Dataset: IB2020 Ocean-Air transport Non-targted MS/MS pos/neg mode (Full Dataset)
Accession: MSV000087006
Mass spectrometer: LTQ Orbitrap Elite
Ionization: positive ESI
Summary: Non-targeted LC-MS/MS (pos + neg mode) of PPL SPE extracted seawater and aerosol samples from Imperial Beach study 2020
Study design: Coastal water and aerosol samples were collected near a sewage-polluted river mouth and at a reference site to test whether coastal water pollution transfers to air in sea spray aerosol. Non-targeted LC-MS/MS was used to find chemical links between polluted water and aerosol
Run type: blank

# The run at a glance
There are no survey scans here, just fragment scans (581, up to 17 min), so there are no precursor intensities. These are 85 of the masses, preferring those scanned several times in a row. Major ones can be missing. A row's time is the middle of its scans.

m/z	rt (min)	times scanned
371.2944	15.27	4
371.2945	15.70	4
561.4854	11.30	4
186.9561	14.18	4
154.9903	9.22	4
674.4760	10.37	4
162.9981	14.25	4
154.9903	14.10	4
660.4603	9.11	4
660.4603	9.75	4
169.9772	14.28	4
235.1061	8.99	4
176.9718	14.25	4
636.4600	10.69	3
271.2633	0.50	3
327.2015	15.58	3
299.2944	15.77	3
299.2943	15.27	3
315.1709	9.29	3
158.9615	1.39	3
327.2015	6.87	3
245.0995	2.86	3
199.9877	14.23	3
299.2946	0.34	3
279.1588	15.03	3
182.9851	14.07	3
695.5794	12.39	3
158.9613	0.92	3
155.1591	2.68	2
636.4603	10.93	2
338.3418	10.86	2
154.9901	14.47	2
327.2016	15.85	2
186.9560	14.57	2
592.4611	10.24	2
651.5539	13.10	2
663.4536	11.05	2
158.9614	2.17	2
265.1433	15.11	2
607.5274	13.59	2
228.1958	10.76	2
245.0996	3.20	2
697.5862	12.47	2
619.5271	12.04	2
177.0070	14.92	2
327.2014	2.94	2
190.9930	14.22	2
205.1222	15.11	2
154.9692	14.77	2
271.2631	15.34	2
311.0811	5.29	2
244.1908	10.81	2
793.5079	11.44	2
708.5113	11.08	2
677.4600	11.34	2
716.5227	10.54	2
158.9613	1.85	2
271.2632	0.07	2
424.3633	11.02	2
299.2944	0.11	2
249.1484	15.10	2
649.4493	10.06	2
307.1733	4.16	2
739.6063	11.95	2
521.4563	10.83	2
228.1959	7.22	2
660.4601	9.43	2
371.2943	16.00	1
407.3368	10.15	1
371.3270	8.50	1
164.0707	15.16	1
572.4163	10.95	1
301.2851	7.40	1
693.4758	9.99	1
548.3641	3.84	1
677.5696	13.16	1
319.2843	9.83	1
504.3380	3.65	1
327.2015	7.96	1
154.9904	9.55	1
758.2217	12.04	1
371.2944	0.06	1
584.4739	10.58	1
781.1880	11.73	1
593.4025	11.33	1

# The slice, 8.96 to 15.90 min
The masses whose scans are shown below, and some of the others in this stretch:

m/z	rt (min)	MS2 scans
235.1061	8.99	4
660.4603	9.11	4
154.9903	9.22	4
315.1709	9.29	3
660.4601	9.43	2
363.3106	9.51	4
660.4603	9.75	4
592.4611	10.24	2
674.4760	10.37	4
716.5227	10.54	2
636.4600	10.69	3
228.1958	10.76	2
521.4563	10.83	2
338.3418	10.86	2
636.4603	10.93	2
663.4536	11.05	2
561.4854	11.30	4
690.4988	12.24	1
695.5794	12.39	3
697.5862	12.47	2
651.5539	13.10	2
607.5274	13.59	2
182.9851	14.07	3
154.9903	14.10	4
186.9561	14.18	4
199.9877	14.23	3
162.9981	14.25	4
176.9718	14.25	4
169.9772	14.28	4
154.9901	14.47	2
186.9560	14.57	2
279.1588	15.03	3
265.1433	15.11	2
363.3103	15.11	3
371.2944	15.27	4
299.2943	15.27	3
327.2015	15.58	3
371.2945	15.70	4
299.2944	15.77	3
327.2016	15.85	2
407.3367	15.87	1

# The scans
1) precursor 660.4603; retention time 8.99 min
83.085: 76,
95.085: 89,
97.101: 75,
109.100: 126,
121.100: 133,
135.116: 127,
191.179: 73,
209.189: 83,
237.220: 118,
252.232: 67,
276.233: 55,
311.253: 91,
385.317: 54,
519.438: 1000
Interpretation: Fragments are those of a phosphatidylethanolamine. Mass fits PE 30:2, C35H66NO8P, as [M+H]+.
Fragment ions:
519.438 C33H59O4+
276.233 C18H30NO+
252.232 C16H30NO+
237.220 C16H29O+
209.189 C14H25O+
191.179 C14H23+
135.116 C10H15+
121.100 C9H13+
109.100 C8H13+
97.101 C7H13+
95.085 C7H11+
83.085 C6H11+

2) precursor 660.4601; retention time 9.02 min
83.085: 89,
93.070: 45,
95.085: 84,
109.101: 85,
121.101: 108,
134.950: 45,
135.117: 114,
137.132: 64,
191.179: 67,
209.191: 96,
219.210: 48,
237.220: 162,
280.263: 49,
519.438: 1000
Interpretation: PE 30:2, C35H66NO8P, [M+H]+; phosphatidylethanolamine by its class-specific fragments.
Fragment ions:
519.438 C33H59O4+
280.263 C18H34NO+
237.220 C16H29O+
219.210 C16H27+
191.179 C14H23+
137.132 C10H17+
135.117 C10H15+
121.101 C9H13+
109.101 C8H13+
95.085 C7H11+
93.070 C7H9+
83.085 C6H11+

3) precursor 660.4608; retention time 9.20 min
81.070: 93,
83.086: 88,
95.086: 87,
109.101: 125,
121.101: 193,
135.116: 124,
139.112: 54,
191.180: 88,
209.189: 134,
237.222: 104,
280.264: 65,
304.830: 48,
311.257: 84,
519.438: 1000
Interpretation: phosphatidylethanolamine; PE 30:2; C35H66NO8P; [M+H]+. Sum composition; the individual chains are not resolved.
Fragment ions:
519.438 C33H59O4+
311.257 C19H35O3+
280.264 C18H34NO+
237.222 C16H29O+
209.189 C14H25O+
191.180 C14H23+
139.112 C9H15O+
135.116 C10H15+
121.101 C9H13+
109.101 C8H13+
95.086 C7H11+
83.086 C6H11+
81.070 C6H9+

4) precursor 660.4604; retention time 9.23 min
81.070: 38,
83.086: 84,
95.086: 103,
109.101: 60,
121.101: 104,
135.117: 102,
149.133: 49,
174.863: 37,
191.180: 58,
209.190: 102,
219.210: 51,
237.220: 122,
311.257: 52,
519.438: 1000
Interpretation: Fragments are those of a phosphatidylethanolamine. Mass fits PE 30:2, C35H66NO8P, as [M+H]+.
Fragment ions:
519.438 C33H59O4+
311.257 C19H35O3+
237.220 C16H29O+
219.210 C16H27+
209.190 C14H25O+
191.180 C14H23+
149.133 C11H17+
135.117 C10H15+
121.101 C9H13+
109.101 C8H13+
95.086 C7H11+
83.086 C6H11+

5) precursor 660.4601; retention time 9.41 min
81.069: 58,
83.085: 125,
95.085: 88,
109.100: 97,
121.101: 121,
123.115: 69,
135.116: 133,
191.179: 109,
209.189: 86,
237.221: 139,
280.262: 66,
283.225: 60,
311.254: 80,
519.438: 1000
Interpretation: [M+H]+ of PE 30:2, C35H66NO8P (rule-based lipid annotation).
Fragment ions:
519.438 C33H59O4+
283.225 C17H31O3+
280.262 C18H34NO+
237.221 C16H29O+
209.189 C14H25O+
191.179 C14H23+
135.116 C10H15+
123.115 C9H15+
121.101 C9H13+
109.100 C8H13+
95.085 C7H11+
83.085 C6H11+
81.069 C6H9+

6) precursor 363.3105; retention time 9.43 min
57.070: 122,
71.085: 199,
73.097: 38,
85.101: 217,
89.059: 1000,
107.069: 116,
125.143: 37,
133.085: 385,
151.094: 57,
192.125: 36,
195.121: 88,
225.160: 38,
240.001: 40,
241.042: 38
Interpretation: Level 3: C20H42O5 | [M+H]+ | 3,6,9,12-Tetraoxatetracosan-1-ol or isomer | CCCCCCCCCCCCOCCOCCOCCOCCO Chain, branch and double-bond positions are not determined.
Fragment ions:
195.121 C8H19O5+
107.069 C4H11O3+
85.101 C6H13+
71.085 C5H11+
57.070 C4H9+

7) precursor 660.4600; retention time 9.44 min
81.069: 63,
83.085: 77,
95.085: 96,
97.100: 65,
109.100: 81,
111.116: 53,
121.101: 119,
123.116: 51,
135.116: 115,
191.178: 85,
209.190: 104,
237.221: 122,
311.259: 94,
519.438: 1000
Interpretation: [M+H]+ of PE 30:2, C35H66NO8P (rule-based lipid annotation).
Fragment ions:
519.438 C33H59O4+
237.221 C16H29O+
209.190 C14H25O+
191.178 C14H23+
135.116 C10H15+
123.116 C9H15+
121.101 C9H13+
111.116 C8H15+
109.100 C8H13+
97.100 C7H13+
95.085 C7H11+
83.085 C6H11+
81.069 C6H9+

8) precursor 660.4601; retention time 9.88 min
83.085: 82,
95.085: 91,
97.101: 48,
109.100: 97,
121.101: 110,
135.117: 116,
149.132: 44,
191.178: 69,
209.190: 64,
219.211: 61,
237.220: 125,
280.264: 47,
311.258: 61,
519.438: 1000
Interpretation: phosphatidylethanolamine; PE 30:2; C35H66NO8P; [M+H]+.
Fragment ions:
519.438 C33H59O4+
311.258 C19H35O3+
280.264 C18H34NO+
237.220 C16H29O+
219.211 C16H27+
209.190 C14H25O+
191.178 C14H23+
149.132 C11H17+
135.117 C10H15+
121.101 C9H13+
109.100 C8H13+
97.101 C7H13+
95.085 C7H11+
83.085 C6H11+

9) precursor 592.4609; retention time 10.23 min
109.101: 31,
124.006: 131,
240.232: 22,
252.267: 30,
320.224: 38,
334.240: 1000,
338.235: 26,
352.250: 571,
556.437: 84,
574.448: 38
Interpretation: C32H66NO6S+; most likely C32H65NO6S as [M+H]+. No structure assigned. Class: Fatty Acyls.
Chance of each structure for C32H65NO6S [M+H]+:
CC(C)CCCCCCCCCCCC(O)C(CS(=O)(=O)O)NC(=O)C(O)CCCCCCCCCCC(C)C (0.23)
CCCCCCCCCCCCCCC(O)C(CS(=O)(=O)O)NC(=O)C(O)CCCCCCCCCCCCC (0.03)
not listed (0.74)
Fragment ions:
556.437 C32H62NO4S+ (loss of 2 H2O)
352.250 C17H38NO4S+
334.240 C17H36NO3S+
124.006 C2H6NO3S+

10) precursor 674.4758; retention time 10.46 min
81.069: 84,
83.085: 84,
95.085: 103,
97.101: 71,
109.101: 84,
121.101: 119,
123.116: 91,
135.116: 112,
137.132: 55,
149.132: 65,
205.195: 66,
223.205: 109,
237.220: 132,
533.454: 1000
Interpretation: Level 3: PE 31:2 | C36H68NO8P | [M+H]+.
Fragment ions:
533.454 C34H61O4+
237.220 C16H29O+
223.205 C15H27O+
205.195 C15H25+
149.132 C11H17+
137.132 C10H17+
135.116 C10H15+
123.116 C9H15+
121.101 C9H13+
109.101 C8H13+
97.101 C7H13+
95.085 C7H11+
83.085 C6H11+
81.069 C6H9+

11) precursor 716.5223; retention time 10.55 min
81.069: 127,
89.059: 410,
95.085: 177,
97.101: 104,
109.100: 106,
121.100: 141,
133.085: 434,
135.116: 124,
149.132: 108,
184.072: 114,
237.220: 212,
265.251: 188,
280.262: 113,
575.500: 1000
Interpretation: Ion formula C39H75NO8P+; adduct and structure open. A better scan would help confirm this.
Fragment ions:
575.500 C37H67O4+
280.262 C18H34NO+
265.251 C18H33O+
237.220 C16H29O+
184.072 C5H15NO4P+
149.132 C11H17+
135.116 C10H15+
121.100 C9H13+
109.100 C8H13+
97.101 C7H13+
95.085 C7H11+
81.069 C6H9+

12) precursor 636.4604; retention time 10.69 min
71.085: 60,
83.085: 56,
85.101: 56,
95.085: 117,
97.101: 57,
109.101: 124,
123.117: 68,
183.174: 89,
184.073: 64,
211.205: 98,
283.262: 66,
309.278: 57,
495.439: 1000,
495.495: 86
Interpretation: Ion formula C33H67NO8P+; adduct and structure open. Class: Glycerophospholipids.
Fragment ions:
495.439 C31H59O4+
309.278 C20H37O2+
283.262 C18H35O2+
211.205 C14H27O+
184.073 C5H15NO4P+
183.174 C12H23O+
123.117 C9H15+
109.101 C8H13+
97.101 C7H13+
95.085 C7H11+
85.101 C6H13+
83.085 C6H11+
71.085 C5H11+

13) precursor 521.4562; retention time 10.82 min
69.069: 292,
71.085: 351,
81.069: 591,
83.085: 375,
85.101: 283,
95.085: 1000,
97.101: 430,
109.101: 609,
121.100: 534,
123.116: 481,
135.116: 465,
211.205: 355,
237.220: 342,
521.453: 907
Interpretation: C33H61O4+; most likely C33H62O5 as [M+H-H2O]+. No structure assigned. Class: Glycerolipids.
Fragment ions:
521.453 precursor
237.220 C16H29O+
211.205 C14H27O+
135.116 C10H15+
123.116 C9H15+
121.100 C9H13+
109.101 C8H13+
97.101 C7H13+
95.085 C7H11+
85.101 C6H13+
83.085 C6H11+
81.069 C6H9+
71.085 C5H11+
69.069 C5H9+

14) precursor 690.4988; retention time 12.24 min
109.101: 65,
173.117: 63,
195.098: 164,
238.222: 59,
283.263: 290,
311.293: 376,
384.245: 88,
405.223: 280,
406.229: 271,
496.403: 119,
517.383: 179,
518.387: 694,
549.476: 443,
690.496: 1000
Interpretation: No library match. No confident formula. Losses from the precursor: C2H8NO4P to 549.476. Small ions: 109.101 C8H13+.

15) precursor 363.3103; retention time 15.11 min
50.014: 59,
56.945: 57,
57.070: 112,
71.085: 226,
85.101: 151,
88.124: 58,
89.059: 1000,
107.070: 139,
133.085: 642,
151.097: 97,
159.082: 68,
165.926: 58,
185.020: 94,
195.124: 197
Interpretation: [M+H]+ of C20H42O5; probably 3,6,9,12-Tetraoxatetracosan-1-ol, CCCCCCCCCCCCOCCOCCOCCOCCO or a near isomer.
Chance of each structure for C20H42O5 [M+H]+:
3,6,9,12-Tetraoxatetracosan-1-ol, CCCCCCCCCCCCOCCOCCOCCOCCO (0.31)
2-[2-[2-[2-(3-methylundecoxy)ethoxy]ethoxy]ethoxy]ethanol, CCCCCCCCC(C)CCOCCOCCOCCOCCO (0.04)
not listed (0.65)
Fragment ions:
151.097 C6H15O4+
107.070 C4H11O3+
85.101 C6H13+
71.085 C5H11+
57.070 C4H9+

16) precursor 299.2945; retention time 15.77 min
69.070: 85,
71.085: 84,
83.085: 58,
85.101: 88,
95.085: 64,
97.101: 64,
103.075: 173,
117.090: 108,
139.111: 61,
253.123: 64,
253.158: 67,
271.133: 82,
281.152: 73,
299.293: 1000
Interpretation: Ion formula C19H39O2+; adduct and structure open.
Chance of each structure for C19H38O2 [M+H]+:
Methyl stearate, CCCCCCCCCCCCCCCCCC(=O)OC (0.46)
not listed (0.54)
Fragment ions:
299.293 precursor
139.111 C9H15O+
117.090 C6H13O2+
103.075 C5H11O2+
97.101 C7H13+
95.085 C7H11+
85.101 C6H13+
83.085 C6H11+
71.085 C5H11+
69.070 C5H9+

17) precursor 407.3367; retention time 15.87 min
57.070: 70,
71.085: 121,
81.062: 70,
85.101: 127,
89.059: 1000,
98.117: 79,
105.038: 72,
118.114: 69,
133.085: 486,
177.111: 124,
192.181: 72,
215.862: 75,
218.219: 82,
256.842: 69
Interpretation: Tentatively Laureth-5, CCCCCCCCCCCCOCCOCCOCCOCCOCCO or a related isomer (C22H46O6, [M+H]+). A better scan would help confirm this.
Fragment ions:
85.101 C6H13+
71.085 C5H11+
57.070 C4H9+

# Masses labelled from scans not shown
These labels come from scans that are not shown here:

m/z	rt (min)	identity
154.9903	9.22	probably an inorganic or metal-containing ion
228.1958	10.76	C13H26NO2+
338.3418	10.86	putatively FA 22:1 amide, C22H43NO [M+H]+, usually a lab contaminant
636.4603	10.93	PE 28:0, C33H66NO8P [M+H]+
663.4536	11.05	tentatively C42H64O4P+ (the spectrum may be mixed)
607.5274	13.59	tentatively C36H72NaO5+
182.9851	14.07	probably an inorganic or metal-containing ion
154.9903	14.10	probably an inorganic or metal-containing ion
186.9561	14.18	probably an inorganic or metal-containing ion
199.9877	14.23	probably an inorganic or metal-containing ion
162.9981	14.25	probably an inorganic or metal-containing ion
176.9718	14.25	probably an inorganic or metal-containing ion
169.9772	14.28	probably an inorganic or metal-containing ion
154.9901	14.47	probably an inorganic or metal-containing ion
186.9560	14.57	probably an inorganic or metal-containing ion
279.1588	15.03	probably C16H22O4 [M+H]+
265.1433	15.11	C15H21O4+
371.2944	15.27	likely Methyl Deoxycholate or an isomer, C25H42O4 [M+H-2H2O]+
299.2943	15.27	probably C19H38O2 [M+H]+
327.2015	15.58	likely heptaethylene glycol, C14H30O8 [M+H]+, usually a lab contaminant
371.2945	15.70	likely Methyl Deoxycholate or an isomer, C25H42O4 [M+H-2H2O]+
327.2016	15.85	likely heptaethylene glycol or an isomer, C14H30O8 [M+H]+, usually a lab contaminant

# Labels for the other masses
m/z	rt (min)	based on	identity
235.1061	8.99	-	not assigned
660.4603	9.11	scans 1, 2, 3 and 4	PE 30:2, C35H66NO8P [M+H]+
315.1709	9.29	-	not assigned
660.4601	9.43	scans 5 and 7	PE 30:2, C35H66NO8P [M+H]+
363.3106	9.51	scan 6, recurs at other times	tentatively 3,6,9,12-Tetraoxatetracosan-1-ol or an isomer, C20H42O5 [M+H]+, usually a lab contaminant (perhaps background, or a peak's tail)
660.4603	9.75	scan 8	PE 30:2, C35H66NO8P [M+H]+
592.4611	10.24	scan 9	probably C32H65NO6S [M+H]+
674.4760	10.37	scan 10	PE 31:2, C36H68NO8P [M+H]+
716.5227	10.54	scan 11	probably C39H75NO8P+
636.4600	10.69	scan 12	C33H67NO8P+
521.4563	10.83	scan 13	probably C33H62O5 [M+H-H2O]+
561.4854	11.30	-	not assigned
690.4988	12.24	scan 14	not assigned
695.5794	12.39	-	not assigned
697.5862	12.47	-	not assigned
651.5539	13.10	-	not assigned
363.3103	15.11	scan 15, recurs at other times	likely 3,6,9,12-Tetraoxatetracosan-1-ol or an isomer, C20H42O5 [M+H]+, usually a lab contaminant (perhaps background, or a peak's tail)
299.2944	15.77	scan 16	C19H39O2+
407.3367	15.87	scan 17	tentatively Laureth-5 or an isomer, C22H46O6 [M+H]+, usually a lab contaminant